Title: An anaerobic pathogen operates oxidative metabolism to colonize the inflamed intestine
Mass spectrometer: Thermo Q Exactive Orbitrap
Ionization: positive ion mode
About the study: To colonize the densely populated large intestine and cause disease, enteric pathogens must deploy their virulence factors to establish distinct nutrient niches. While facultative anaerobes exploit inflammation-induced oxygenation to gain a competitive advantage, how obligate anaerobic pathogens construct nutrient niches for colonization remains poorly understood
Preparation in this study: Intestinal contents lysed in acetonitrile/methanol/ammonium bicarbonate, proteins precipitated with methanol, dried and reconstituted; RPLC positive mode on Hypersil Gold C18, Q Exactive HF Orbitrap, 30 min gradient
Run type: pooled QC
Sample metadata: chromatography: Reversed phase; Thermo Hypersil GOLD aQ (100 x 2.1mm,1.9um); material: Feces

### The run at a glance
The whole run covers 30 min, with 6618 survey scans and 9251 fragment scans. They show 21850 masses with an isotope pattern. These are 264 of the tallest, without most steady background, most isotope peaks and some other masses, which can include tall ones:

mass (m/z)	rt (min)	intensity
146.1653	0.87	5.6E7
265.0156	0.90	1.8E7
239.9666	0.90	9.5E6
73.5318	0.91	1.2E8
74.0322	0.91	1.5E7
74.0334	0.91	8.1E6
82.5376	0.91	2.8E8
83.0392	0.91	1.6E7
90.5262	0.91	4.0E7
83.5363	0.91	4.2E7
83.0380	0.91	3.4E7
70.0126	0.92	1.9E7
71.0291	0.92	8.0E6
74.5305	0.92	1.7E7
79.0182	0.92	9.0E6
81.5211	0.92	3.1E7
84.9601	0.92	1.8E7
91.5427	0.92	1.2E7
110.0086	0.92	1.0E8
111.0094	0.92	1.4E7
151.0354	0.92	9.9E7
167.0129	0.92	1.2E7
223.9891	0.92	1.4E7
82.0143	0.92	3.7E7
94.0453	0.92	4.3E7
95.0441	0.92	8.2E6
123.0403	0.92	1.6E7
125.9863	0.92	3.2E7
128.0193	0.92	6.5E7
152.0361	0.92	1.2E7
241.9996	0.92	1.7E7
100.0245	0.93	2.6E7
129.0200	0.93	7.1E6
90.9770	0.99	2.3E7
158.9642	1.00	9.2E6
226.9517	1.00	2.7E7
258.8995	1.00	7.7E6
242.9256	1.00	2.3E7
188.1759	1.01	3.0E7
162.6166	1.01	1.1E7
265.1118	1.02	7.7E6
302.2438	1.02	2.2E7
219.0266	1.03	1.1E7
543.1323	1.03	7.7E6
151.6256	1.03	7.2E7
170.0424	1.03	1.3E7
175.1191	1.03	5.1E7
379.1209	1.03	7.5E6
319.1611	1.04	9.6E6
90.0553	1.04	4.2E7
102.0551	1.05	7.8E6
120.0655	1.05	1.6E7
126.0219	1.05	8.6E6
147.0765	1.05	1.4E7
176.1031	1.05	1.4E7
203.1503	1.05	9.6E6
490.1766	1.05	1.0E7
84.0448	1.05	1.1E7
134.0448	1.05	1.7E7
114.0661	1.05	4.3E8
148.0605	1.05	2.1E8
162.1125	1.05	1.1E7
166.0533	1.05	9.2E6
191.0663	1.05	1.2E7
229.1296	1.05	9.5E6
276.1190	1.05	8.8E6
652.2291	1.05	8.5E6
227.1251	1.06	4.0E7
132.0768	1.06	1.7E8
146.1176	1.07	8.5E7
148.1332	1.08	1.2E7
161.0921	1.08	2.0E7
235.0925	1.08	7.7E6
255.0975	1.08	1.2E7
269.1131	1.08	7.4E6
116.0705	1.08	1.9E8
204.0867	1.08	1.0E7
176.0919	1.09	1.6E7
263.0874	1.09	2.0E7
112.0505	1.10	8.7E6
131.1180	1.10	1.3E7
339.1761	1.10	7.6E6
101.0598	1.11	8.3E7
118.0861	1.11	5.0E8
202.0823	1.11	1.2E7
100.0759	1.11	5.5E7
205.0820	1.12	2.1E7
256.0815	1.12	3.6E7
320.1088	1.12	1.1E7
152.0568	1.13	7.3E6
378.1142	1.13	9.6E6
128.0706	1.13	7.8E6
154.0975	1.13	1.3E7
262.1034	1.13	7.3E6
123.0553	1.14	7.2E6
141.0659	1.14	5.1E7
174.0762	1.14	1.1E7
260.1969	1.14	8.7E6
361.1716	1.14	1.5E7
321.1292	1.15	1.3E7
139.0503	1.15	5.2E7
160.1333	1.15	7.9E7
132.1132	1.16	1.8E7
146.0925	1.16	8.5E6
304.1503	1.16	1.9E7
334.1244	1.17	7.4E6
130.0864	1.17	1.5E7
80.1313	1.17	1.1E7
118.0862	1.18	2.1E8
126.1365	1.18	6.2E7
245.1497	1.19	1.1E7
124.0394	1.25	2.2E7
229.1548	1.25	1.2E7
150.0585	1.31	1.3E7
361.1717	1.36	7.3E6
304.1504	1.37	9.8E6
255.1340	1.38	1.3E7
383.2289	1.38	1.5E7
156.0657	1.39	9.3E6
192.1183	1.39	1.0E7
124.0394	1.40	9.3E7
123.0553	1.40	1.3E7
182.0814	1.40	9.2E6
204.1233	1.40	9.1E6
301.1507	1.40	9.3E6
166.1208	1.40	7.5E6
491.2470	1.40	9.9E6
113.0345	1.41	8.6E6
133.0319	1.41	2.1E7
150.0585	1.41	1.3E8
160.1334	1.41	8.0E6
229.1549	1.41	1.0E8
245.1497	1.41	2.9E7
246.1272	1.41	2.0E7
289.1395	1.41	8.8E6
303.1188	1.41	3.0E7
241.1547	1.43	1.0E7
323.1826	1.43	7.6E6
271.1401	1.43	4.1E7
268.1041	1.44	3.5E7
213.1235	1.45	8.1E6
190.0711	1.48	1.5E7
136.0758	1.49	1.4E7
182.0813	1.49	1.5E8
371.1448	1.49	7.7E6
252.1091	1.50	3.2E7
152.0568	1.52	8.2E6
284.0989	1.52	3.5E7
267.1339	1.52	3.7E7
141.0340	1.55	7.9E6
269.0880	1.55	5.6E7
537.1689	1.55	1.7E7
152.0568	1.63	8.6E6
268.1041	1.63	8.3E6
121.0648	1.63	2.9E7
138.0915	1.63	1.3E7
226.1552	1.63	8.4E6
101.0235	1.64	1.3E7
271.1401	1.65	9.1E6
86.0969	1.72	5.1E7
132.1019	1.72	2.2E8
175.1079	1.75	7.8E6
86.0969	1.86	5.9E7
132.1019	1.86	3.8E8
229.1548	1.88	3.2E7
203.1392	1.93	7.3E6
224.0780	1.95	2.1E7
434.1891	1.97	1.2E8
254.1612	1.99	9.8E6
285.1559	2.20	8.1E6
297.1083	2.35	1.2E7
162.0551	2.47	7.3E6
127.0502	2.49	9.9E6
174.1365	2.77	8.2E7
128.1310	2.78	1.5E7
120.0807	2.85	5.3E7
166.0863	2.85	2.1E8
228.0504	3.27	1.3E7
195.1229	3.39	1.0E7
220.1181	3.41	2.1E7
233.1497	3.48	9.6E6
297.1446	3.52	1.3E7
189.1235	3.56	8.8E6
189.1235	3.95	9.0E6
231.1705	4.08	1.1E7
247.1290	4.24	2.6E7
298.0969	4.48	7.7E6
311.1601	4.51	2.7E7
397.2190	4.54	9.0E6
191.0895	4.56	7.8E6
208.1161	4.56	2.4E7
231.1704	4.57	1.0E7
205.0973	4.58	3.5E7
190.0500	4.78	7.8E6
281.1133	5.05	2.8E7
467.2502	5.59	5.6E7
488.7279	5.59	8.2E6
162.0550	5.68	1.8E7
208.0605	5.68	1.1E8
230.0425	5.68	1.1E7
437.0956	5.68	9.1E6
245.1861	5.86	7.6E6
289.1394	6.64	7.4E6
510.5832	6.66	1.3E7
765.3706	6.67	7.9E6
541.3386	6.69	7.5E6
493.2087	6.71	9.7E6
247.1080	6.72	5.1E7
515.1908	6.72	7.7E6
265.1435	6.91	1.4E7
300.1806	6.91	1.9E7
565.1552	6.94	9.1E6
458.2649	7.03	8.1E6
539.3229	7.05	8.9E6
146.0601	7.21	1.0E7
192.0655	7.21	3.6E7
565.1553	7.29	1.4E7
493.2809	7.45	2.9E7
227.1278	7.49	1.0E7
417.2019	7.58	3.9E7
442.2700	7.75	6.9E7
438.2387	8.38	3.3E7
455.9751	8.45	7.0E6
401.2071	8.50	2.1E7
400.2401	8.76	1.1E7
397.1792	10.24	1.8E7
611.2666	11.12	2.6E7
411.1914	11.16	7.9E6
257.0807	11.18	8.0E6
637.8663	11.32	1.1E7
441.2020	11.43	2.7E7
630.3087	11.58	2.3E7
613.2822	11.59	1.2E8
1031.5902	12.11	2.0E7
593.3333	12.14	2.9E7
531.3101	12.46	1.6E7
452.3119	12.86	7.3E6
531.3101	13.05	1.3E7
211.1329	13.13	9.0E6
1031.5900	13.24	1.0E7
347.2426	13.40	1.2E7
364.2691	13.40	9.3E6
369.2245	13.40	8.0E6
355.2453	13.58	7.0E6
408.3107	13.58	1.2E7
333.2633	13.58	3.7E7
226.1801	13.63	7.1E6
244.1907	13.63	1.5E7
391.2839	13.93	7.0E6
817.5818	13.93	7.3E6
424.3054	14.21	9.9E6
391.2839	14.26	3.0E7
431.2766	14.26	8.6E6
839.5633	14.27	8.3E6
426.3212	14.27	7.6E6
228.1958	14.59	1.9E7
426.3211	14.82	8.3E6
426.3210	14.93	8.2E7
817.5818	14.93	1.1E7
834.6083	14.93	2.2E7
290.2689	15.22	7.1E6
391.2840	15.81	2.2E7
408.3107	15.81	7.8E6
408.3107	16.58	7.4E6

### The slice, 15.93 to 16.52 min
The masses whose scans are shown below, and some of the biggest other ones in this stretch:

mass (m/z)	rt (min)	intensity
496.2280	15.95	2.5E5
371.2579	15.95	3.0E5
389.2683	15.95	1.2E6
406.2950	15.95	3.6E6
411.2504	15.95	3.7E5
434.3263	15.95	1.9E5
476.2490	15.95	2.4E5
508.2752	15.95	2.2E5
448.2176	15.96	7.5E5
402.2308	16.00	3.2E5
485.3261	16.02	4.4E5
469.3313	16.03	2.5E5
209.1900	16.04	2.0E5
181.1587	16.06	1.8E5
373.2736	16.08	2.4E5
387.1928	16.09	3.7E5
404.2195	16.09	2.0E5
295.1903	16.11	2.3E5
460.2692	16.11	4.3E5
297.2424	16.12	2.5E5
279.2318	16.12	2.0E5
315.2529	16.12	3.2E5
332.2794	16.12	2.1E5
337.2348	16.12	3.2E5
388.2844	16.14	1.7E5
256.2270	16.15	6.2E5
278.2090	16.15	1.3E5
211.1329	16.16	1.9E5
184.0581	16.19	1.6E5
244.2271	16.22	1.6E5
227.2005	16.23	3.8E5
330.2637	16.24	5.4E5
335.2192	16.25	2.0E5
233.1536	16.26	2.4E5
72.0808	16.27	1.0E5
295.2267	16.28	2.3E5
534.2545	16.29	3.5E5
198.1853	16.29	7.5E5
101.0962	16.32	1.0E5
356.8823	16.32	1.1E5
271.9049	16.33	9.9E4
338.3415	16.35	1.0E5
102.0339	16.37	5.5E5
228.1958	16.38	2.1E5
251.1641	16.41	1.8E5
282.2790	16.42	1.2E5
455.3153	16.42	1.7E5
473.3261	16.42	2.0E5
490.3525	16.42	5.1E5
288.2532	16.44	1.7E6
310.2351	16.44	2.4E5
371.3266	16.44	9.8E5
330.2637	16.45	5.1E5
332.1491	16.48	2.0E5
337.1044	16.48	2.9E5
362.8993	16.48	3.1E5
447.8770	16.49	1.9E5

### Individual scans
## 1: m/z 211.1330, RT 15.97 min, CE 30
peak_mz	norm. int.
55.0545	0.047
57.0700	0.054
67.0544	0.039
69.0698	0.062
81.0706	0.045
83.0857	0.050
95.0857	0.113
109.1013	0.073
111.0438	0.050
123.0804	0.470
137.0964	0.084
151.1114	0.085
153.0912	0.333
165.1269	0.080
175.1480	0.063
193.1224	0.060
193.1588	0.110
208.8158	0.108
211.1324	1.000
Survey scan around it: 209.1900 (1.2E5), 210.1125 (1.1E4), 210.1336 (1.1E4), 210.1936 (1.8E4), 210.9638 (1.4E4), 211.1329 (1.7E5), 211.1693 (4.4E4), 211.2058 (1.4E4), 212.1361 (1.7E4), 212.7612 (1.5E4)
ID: The ion is C12H19O3+. (p = 1.00).
Assigned peaks: 211.1324 C12H19O3+ (precursor) | 193.1224 C12H17O2+ (loss of H2O) | 165.1269 C11H17O+ (loss of CH2O2) | 153.0912 C9H13O2+ (loss of C3H6O) | 151.1114 C10H15O+ (loss of C2H4O2) | 137.0964 C9H13O+ (loss of C3H6O2) | 123.0804 C8H11O+ (loss of C4H8O2) | 111.0438 C6H7O2+ | 109.1013 C8H13+ | 95.0857 C7H11+ | 83.0857 C6H11+ | 81.0706 C6H9+ | 69.0698 C5H9+ | 67.0544 C5H7+ | 57.0700 C4H9+ | 55.0545 C4H7+

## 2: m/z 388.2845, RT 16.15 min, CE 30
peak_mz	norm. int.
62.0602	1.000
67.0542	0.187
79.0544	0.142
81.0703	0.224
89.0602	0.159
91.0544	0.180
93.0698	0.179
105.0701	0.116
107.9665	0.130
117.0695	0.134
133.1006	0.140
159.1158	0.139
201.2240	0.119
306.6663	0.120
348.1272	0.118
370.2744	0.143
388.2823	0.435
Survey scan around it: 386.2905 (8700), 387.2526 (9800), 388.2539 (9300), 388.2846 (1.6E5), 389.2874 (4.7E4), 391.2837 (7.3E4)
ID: A weak lead: NAE 22:6;O, C24H37NO3, [M+H]+. (p = 0.64).
Assigned peaks: 388.2823 C24H38NO3+ (precursor) | 370.2744 C24H36NO2+ (loss of H2O) | 133.1006 C10H13+ | 117.0695 C9H9+ | 105.0701 C8H9+ | 93.0698 C7H9+ | 91.0544 C7H7+ | 81.0703 C6H9+ | 79.0544 C6H7+ | 67.0542 C5H7+ | 62.0602 C2H8NO+

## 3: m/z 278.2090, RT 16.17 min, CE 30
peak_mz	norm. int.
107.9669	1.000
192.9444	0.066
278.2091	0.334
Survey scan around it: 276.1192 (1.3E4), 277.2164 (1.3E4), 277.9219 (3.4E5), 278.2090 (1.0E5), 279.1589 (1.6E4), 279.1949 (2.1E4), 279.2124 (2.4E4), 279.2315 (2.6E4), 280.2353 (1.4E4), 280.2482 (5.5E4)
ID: The ion is C15H29NNaO2+. This ion alone may not settle the call. Much of the strong signal is not assigned to this ion. The spectrum may be mixed.

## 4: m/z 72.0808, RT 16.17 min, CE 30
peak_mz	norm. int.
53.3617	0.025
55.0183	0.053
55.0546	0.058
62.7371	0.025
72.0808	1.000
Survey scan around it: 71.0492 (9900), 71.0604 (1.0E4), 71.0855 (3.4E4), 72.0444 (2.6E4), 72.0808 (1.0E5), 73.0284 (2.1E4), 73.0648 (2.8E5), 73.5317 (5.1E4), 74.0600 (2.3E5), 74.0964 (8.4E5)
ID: The ion is C4H10N+. A better scan would help confirm this.

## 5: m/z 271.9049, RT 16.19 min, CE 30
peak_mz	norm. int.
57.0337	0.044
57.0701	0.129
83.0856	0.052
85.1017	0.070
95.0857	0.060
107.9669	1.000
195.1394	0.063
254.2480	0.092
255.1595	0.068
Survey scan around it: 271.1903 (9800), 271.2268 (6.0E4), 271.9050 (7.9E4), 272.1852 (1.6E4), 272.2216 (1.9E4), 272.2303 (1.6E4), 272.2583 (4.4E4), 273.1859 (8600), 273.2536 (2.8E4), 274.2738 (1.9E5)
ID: Reads as inorganic or metal-containing ion. (p = 0.80) The spectrum may be mixed.

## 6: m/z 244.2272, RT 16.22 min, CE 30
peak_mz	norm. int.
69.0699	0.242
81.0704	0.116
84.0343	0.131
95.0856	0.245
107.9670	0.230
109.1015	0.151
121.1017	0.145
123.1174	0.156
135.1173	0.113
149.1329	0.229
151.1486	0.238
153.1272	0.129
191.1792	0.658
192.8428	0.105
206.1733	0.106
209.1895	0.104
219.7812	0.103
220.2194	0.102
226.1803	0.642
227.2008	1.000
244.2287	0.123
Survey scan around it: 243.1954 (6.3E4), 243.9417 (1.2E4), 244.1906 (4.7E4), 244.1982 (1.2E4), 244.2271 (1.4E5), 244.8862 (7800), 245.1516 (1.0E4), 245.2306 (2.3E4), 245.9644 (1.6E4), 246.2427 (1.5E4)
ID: Likely formula C14H26O2 ([M+NH4]+, ion C14H30NO2+). (p = 0.80).
Assigned peaks: 244.2287 C14H30NO2+ (precursor) | 227.2008 C14H27O2+ (loss of NH3) | 209.1895 C14H25O+ (loss of H2O + NH3) | 191.1792 C14H23+ (loss of 2 H2O + NH3) | 151.1486 C11H19+ | 149.1329 C11H17+ | 123.1174 C9H15+ | 121.1017 C9H13+ | 109.1015 C8H13+ | 95.0856 C7H11+ | 81.0704 C6H9+ | 69.0699 C5H9+

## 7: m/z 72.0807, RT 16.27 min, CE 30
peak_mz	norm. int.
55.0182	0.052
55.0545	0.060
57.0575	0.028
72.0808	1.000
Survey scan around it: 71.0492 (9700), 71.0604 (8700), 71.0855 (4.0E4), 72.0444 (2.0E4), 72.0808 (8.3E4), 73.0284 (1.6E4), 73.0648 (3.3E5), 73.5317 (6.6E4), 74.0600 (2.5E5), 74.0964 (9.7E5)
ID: Likely formula C4H9N ([M+H]+, ion C4H10N+). (p = 0.91).
Chance of each structure for C4H9N [M+H]+: Pyrrolidine, C1CCNC1 0.35 | butan-2-imine, CCC(C)=N 0.04 | something else 0.61
Assigned peaks: 72.0808 C4H10N+ (precursor) | 55.0545 C4H7+ (loss of NH3)

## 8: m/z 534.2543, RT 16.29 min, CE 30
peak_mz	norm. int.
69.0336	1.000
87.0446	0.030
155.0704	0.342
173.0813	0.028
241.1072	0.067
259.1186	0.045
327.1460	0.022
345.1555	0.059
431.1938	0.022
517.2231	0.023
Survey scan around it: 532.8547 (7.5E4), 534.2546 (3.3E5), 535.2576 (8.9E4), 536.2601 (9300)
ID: Tentatively CC1CC(=O)OC(C)CC(=O)OC(C)CC(=O)OC(C)CC(=O)OC(C)CC(=O)OC(C)CC(=O)O1 (C24H36O12, [M+NH4]+). (p = 0.53).
Chance of each structure for C24H36O12 [M+NH4]+: CC1CC(=O)OC(C)CC(=O)OC(C)CC(=O)OC(C)CC(=O)OC(C)CC(=O)OC(C)CC(=O)O1 0.53 | something else 0.47
Assigned peaks: 345.1555 C16H25O8+ | 259.1186 C12H19O6+ | 241.1072 C12H17O5+ | 155.0704 C8H11O3+ | 69.0336 C4H5O+

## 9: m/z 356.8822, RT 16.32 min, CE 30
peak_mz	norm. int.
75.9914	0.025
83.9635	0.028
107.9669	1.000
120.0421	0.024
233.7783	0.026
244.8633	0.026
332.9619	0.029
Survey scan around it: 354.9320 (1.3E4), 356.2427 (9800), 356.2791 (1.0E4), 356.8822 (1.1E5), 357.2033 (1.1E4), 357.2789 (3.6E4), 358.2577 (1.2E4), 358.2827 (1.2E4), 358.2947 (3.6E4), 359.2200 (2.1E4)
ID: Reads as inorganic or metal-containing ion. (p = 0.65)

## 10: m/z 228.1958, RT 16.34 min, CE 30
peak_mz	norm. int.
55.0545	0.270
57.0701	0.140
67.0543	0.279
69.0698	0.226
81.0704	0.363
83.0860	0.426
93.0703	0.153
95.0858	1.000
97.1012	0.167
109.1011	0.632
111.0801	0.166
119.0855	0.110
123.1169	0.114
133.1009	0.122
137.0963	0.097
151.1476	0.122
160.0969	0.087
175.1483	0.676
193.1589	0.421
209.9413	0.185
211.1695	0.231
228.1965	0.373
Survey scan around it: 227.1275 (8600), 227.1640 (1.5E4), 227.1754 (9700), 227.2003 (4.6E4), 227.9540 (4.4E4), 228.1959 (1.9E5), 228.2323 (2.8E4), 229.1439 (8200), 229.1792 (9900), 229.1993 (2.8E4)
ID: The ion is C13H26NO2+. (p = 1.00).
Assigned peaks: 228.1965 C13H26NO2+ (precursor) | 211.1695 C13H23O2+ (loss of NH3) | 193.1589 C13H21O+ (loss of H2O + NH3) | 175.1483 C13H19+ (loss of 2 H2O + NH3) | 151.1476 C11H19+ (loss of C2H7NO2) | 133.1009 C10H13+ | 123.1169 C9H15+ | 119.0855 C9H11+ | 111.0801 C7H11O+ | 109.1011 C8H13+ | 97.1012 C7H13+ | 95.0858 C7H11+ | 93.0703 C7H9+ | 83.0860 C6H11+ | 81.0704 C6H9+ | 69.0698 C5H9+ | 67.0543 C5H7+ | 57.0701 C4H9+ | 55.0545 C4H7+

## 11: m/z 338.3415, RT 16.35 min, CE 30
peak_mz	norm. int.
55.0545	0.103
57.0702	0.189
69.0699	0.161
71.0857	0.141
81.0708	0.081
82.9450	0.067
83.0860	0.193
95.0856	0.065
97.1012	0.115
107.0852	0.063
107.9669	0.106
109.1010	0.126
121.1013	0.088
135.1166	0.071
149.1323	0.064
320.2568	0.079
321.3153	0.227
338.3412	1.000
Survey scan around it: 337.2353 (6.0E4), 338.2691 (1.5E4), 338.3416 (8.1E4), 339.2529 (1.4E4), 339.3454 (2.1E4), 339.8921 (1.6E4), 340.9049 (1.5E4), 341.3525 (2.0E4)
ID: The ion is C22H44NO+. (p = 1.00).
Assigned peaks: 338.3412 C22H44NO+ (precursor) | 321.3153 C22H41O+ (loss of NH3) | 149.1323 C11H17+ | 135.1166 C10H15+ | 121.1013 C9H13+ | 109.1010 C8H13+ | 107.0852 C8H11+ | 97.1012 C7H13+ | 95.0856 C7H11+ | 83.0860 C6H11+ | 81.0708 C6H9+ | 71.0857 C5H11+ | 69.0699 C5H9+ | 57.0702 C4H9+ | 55.0545 C4H7+

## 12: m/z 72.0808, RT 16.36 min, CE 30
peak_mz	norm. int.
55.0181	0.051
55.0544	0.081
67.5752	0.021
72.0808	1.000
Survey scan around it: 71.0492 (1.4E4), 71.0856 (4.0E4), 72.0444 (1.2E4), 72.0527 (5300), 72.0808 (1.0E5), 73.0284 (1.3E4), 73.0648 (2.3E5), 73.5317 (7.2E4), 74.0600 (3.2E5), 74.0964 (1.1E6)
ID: The ion is C4H10N+. A better scan would help confirm this. (p = 0.98).
Assigned peaks: 72.0808 C4H10N+ (precursor) | 55.0544 C4H7+ (loss of NH3)

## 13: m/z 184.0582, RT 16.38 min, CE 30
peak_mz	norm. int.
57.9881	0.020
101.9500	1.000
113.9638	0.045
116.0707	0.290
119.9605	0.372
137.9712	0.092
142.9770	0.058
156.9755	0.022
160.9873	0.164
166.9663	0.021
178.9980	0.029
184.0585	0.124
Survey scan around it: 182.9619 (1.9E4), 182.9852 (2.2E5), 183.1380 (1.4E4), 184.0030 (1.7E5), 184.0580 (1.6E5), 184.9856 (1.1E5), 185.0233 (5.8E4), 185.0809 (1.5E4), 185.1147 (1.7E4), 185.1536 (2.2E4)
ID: Reads as inorganic or metal-containing ion. (p = 0.80) The spectrum may be mixed.

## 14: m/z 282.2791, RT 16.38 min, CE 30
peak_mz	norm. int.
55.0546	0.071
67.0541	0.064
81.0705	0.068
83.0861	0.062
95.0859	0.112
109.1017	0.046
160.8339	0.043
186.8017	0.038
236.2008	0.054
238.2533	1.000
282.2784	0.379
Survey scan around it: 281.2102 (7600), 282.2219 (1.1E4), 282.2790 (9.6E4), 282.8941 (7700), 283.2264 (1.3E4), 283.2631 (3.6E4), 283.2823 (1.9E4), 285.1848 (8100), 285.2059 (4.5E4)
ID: The ion is C18H36NO+. (p = 1.00).
Assigned peaks: 282.2784 C18H36NO+ (precursor) | 238.2533 C16H32N+ (loss of C2H4O) | 109.1017 C8H13+ | 95.0859 C7H11+ | 83.0861 C6H11+ | 81.0705 C6H9+ | 67.0541 C5H7+ | 55.0546 C4H7+

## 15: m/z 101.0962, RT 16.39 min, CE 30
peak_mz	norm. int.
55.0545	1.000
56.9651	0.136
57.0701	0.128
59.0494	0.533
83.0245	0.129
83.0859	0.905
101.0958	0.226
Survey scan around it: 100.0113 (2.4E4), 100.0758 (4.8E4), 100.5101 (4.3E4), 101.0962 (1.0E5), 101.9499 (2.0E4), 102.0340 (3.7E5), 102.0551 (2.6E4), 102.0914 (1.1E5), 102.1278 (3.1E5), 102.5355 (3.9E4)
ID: Likely formula C6H12O ([M+H]+, ion C6H13O+). (p = 0.72).
Assigned peaks: 101.0958 C6H13O+ (precursor) | 83.0859 C6H11+ (loss of H2O) | 59.0494 C3H7O+ (loss of C3H6) | 57.0701 C4H9+ (loss of C2H4O) | 55.0545 C4H7+ (loss of C2H6O)

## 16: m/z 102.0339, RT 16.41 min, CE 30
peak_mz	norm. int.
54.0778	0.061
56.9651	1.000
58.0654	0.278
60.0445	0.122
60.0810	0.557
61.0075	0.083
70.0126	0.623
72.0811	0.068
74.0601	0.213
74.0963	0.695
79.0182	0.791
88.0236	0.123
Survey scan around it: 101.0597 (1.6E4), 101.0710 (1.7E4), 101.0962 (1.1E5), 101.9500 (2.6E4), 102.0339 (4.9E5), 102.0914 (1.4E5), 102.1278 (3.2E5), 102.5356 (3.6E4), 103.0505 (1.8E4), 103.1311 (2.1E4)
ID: No annotation. The spectrum may be mixed.

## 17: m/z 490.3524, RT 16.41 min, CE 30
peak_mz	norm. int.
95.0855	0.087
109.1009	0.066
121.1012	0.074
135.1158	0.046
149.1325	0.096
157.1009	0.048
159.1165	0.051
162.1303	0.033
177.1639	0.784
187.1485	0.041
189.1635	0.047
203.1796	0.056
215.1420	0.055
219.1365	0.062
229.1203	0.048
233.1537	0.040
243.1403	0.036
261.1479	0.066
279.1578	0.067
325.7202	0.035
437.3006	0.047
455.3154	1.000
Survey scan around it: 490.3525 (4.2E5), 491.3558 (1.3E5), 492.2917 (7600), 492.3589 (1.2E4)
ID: Likely formula C29H44O5 ([M+NH4]+, ion C29H48NO5+). (p = 0.96).
Assigned peaks: 455.3154 C29H43O4+ (loss of H2O + NH3) | 261.1479 C16H21O3+ | 233.1537 C15H21O2+ | 203.1796 C15H23+ | 189.1635 C14H21+ | 187.1485 C14H19+ | 177.1639 C13H21+ | 159.1165 C12H15+ | 157.1009 C12H13+ | 149.1325 C11H17+ | 121.1012 C9H13+ | 109.1009 C8H13+ | 95.0855 C7H11+

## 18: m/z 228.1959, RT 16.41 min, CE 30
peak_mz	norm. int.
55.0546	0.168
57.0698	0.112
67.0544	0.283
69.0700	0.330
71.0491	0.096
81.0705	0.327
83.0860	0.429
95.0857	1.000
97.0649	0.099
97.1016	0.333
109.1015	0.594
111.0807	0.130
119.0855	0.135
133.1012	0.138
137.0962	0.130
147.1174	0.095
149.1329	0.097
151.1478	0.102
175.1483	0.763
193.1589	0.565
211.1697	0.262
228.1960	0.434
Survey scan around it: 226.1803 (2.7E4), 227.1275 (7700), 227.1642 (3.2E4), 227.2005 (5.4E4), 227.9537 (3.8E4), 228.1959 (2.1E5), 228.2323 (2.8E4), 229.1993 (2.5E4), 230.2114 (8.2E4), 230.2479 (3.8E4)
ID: The ion is C13H26NO2+. (p = 1.00). Class: Fatty Acyls.
Assigned peaks: 228.1960 C13H26NO2+ (precursor) | 211.1697 C13H23O2+ (loss of NH3) | 193.1589 C13H21O+ (loss of H2O + NH3) | 175.1483 C13H19+ (loss of 2 H2O + NH3) | 151.1478 C11H19+ (loss of C2H7NO2) | 149.1329 C11H17+ | 147.1174 C11H15+ | 133.1012 C10H13+ | 119.0855 C9H11+ | 111.0807 C7H11O+ | 109.1015 C8H13+ | 97.1016 C7H13+ | 97.0649 C6H9O+ | 95.0857 C7H11+ | 83.0860 C6H11+ | 81.0705 C6H9+ | 71.0491 C4H7O+ | 69.0700 C5H9+ | 67.0544 C5H7+ | 57.0698 C4H9+ | 55.0546 C4H7+

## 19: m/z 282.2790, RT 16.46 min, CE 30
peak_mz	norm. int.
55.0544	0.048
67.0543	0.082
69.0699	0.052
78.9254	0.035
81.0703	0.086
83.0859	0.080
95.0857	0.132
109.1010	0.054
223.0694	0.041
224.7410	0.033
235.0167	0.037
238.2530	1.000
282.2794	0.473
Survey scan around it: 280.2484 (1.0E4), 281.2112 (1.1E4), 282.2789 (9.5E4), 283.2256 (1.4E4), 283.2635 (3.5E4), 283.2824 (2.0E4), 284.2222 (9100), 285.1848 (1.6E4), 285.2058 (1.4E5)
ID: The ion is C18H36NO+. (p = 1.00).
Assigned peaks: 282.2794 C18H36NO+ (precursor) | 238.2530 C16H32N+ (loss of C2H4O) | 109.1010 C8H13+ | 95.0857 C7H11+ | 83.0859 C6H11+ | 81.0703 C6H9+ | 69.0699 C5H9+ | 67.0543 C5H7+ | 55.0544 C4H7+

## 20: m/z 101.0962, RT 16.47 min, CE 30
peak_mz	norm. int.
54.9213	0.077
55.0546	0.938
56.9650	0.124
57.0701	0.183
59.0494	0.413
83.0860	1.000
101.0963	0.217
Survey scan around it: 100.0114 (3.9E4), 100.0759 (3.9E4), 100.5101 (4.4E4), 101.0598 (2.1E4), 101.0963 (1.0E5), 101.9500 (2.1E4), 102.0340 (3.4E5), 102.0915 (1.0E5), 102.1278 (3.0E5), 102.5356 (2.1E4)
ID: Likely formula C6H12O ([M+H]+, ion C6H13O+). (p = 0.73).
Assigned peaks: 101.0963 C6H13O+ (precursor) | 83.0860 C6H11+ (loss of H2O) | 59.0494 C3H7O+ (loss of C3H6) | 57.0701 C4H9+ (loss of C2H4O) | 55.0546 C4H7+ (loss of C2H6O)

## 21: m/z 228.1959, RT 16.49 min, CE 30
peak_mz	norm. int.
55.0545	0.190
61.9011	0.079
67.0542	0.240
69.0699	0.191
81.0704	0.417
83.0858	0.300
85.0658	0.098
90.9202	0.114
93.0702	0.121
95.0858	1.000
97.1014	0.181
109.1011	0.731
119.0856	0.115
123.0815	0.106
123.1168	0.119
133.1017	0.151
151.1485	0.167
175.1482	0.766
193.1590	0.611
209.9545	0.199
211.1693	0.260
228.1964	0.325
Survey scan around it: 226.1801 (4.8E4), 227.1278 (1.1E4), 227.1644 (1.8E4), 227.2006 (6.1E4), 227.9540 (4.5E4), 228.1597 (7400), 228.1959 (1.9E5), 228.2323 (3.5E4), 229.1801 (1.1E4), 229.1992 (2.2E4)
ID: The ion is C13H26NO2+. (p = 1.00). Class: Fatty Acyls.
Assigned peaks: 228.1964 C13H26NO2+ (precursor) | 211.1693 C13H23O2+ (loss of NH3) | 193.1590 C13H21O+ (loss of H2O + NH3) | 175.1482 C13H19+ (loss of 2 H2O + NH3) | 151.1485 C11H19+ (loss of C2H7NO2) | 133.1017 C10H13+ | 123.1168 C9H15+ | 123.0815 C8H11O+ | 119.0856 C9H11+ | 109.1011 C8H13+ | 97.1014 C7H13+ | 95.0858 C7H11+ | 93.0702 C7H9+ | 85.0658 C5H9O+ | 83.0858 C6H11+ | 81.0704 C6H9+ | 69.0699 C5H9+ | 67.0542 C5H7+ | 55.0545 C4H7+

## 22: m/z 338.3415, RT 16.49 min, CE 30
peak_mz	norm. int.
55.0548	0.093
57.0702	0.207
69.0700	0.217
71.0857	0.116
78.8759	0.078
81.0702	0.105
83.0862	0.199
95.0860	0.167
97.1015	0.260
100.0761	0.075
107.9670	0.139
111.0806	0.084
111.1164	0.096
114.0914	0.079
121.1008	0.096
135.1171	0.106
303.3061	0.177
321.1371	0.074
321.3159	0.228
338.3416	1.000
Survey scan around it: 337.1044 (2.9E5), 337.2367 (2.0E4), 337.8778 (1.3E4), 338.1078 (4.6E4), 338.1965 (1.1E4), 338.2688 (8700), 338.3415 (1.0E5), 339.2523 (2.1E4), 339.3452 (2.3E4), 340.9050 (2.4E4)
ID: A weak lead: FA 22:1 amide, C22H43NO, [M+H]+. (p = 0.55).
Assigned peaks: 338.3416 C22H44NO+ (precursor) | 321.3159 C22H41O+ (loss of NH3) | 135.1171 C10H15+ | 121.1008 C9H13+ | 114.0914 C6H12NO+ | 111.1164 C8H15+ | 111.0806 C7H11O+ | 100.0761 C5H10NO+ | 97.1015 C7H13+ | 95.0860 C7H11+ | 83.0862 C6H11+ | 81.0702 C6H9+ | 71.0857 C5H11+ | 69.0700 C5H9+ | 57.0702 C4H9+ | 55.0548 C4H7+

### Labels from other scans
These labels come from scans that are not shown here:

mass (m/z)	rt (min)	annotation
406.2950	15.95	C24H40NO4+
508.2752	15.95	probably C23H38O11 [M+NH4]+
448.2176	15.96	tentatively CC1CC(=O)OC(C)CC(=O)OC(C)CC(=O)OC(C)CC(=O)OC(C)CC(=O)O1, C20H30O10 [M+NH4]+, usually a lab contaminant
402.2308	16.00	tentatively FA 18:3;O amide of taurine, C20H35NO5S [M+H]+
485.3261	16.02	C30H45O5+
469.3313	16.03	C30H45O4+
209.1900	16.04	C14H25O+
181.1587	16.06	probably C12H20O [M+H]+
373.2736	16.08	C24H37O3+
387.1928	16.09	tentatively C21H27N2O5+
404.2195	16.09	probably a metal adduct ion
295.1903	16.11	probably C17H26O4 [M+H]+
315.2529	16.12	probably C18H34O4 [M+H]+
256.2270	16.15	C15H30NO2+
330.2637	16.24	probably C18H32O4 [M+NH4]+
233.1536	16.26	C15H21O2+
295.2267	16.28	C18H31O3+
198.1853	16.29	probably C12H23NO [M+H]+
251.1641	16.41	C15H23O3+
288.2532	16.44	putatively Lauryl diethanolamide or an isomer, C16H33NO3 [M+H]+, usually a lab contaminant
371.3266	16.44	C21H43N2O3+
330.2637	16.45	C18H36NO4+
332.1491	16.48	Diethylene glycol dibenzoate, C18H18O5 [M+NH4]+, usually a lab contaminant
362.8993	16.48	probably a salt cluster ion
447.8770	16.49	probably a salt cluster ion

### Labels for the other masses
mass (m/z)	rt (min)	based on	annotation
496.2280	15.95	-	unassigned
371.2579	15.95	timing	probably [M+H-H2O]+ of the molecule that gives 406.2950 (C24H36O4)
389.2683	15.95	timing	probably [M+H]+ of the molecule that gives 406.2950 (C24H36O4)
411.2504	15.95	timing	probably [M+Na]+ of the molecule that gives 406.2950 (C24H36O4)
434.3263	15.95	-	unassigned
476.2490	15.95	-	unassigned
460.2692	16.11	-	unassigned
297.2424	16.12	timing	probably [M+H-H2O]+ of the molecule that gives 315.2529 (C18H34O4)
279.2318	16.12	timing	probably [M+H-2H2O]+ of the molecule that gives 315.2529 (C18H34O4)
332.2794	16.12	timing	probably [M+NH4]+ of the molecule that gives 315.2529 (C18H34O4)
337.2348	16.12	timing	probably [M+Na]+ of the molecule that gives 315.2529 (C18H34O4)
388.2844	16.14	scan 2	tentatively NAE 22:6;O, C24H37NO3 [M+H]+
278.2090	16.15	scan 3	probably C15H29NNaO2+ (the spectrum may be mixed)
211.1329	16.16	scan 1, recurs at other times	C12H19O3+ (perhaps background, or a peak's tail)
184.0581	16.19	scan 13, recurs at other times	probably an inorganic or metal-containing ion (perhaps background, or a peak's tail)
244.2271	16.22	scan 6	probably C14H26O2 [M+NH4]+
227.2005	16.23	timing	probably [M+H]+ of the molecule that gives 244.2271 (C14H26O2)
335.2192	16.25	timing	probably [M+Na]+ of the molecule that gives 330.2637 (C18H32O4)
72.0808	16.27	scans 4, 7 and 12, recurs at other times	probably C4H9N [M+H]+ (perhaps background, or a peak's tail)
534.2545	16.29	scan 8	tentatively CC1CC(=O)OC(C)CC(=O)OC(C)CC(=O)OC(C)CC(=O)OC(C)CC(=O)OC(C)CC(=O)O1, C24H36O12 [M+NH4]+, usually a lab contaminant
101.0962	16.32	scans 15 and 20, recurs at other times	probably C6H12O [M+H]+ (perhaps background, or a peak's tail)
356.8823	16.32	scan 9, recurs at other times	probably an inorganic or metal-containing ion (perhaps background, or a peak's tail)
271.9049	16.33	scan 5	probably an inorganic or metal-containing ion
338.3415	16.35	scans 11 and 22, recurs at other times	tentatively FA 22:1 amide, C22H43NO [M+H]+, usually a lab contaminant (perhaps background, or a peak's tail)
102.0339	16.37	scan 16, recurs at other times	unassigned (perhaps background, or a peak's tail)
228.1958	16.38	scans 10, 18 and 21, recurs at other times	C13H26NO2+ (perhaps background, or a peak's tail)
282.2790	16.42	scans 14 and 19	C18H36NO+
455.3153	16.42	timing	probably [M+H-H2O]+ of the molecule that gives 490.3525 (C29H44O5)
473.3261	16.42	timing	probably [M+H]+ of the molecule that gives 490.3525 (C29H44O5)
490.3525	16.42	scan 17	probably C29H44O5 [M+NH4]+
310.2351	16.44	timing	probably [M+Na]+ of the molecule that gives 288.2532 (putatively Lauryl diethanolamide or an isomer), usually a lab contaminant
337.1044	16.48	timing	probably [M+Na]+ of the molecule that gives 332.1491 (Diethylene glycol dibenzoate), usually a lab contaminant

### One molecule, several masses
- At 15.95 min, 4 masses probably come from one molecule, C24H36O4: 406.2950 [M+NH4]+, 389.2683 [M+H]+, 411.2504 [M+Na]+ and 371.2579 [M+H-H2O]+.
- At 16.12 min, 5 masses probably come from one molecule, C18H34O4: 315.2529 [M+H]+, 337.2348 [M+Na]+, 332.2794 [M+NH4]+, 297.2424 [M+H-H2O]+ and 279.2318 [M+H-2H2O]+.
- At 16.22 min, 2 masses probably come from one molecule, C14H26O2: 244.2271 [M+NH4]+ and 227.2005 [M+H]+.
- At 16.24 min, 2 masses probably come from one molecule, C18H32O4: 330.2637 [M+NH4]+ and 335.2192 [M+Na]+.
- At 16.42 min, 3 masses probably come from one molecule, C29H44O5: 490.3525 [M+NH4]+, 473.3261 [M+H]+ and 455.3153 [M+H-H2O]+.
- At 16.44 min, 2 masses probably come from one molecule, putatively Lauryl diethanolamide or an isomer (C16H33NO3), usually a lab contaminant: 288.2532 [M+H]+ and 310.2351 [M+Na]+.
- At 16.48 min, 2 masses probably come from one molecule, Diethylene glycol dibenzoate (C18H18O5), usually a lab contaminant: 332.1491 [M+NH4]+ and 337.1044 [M+Na]+.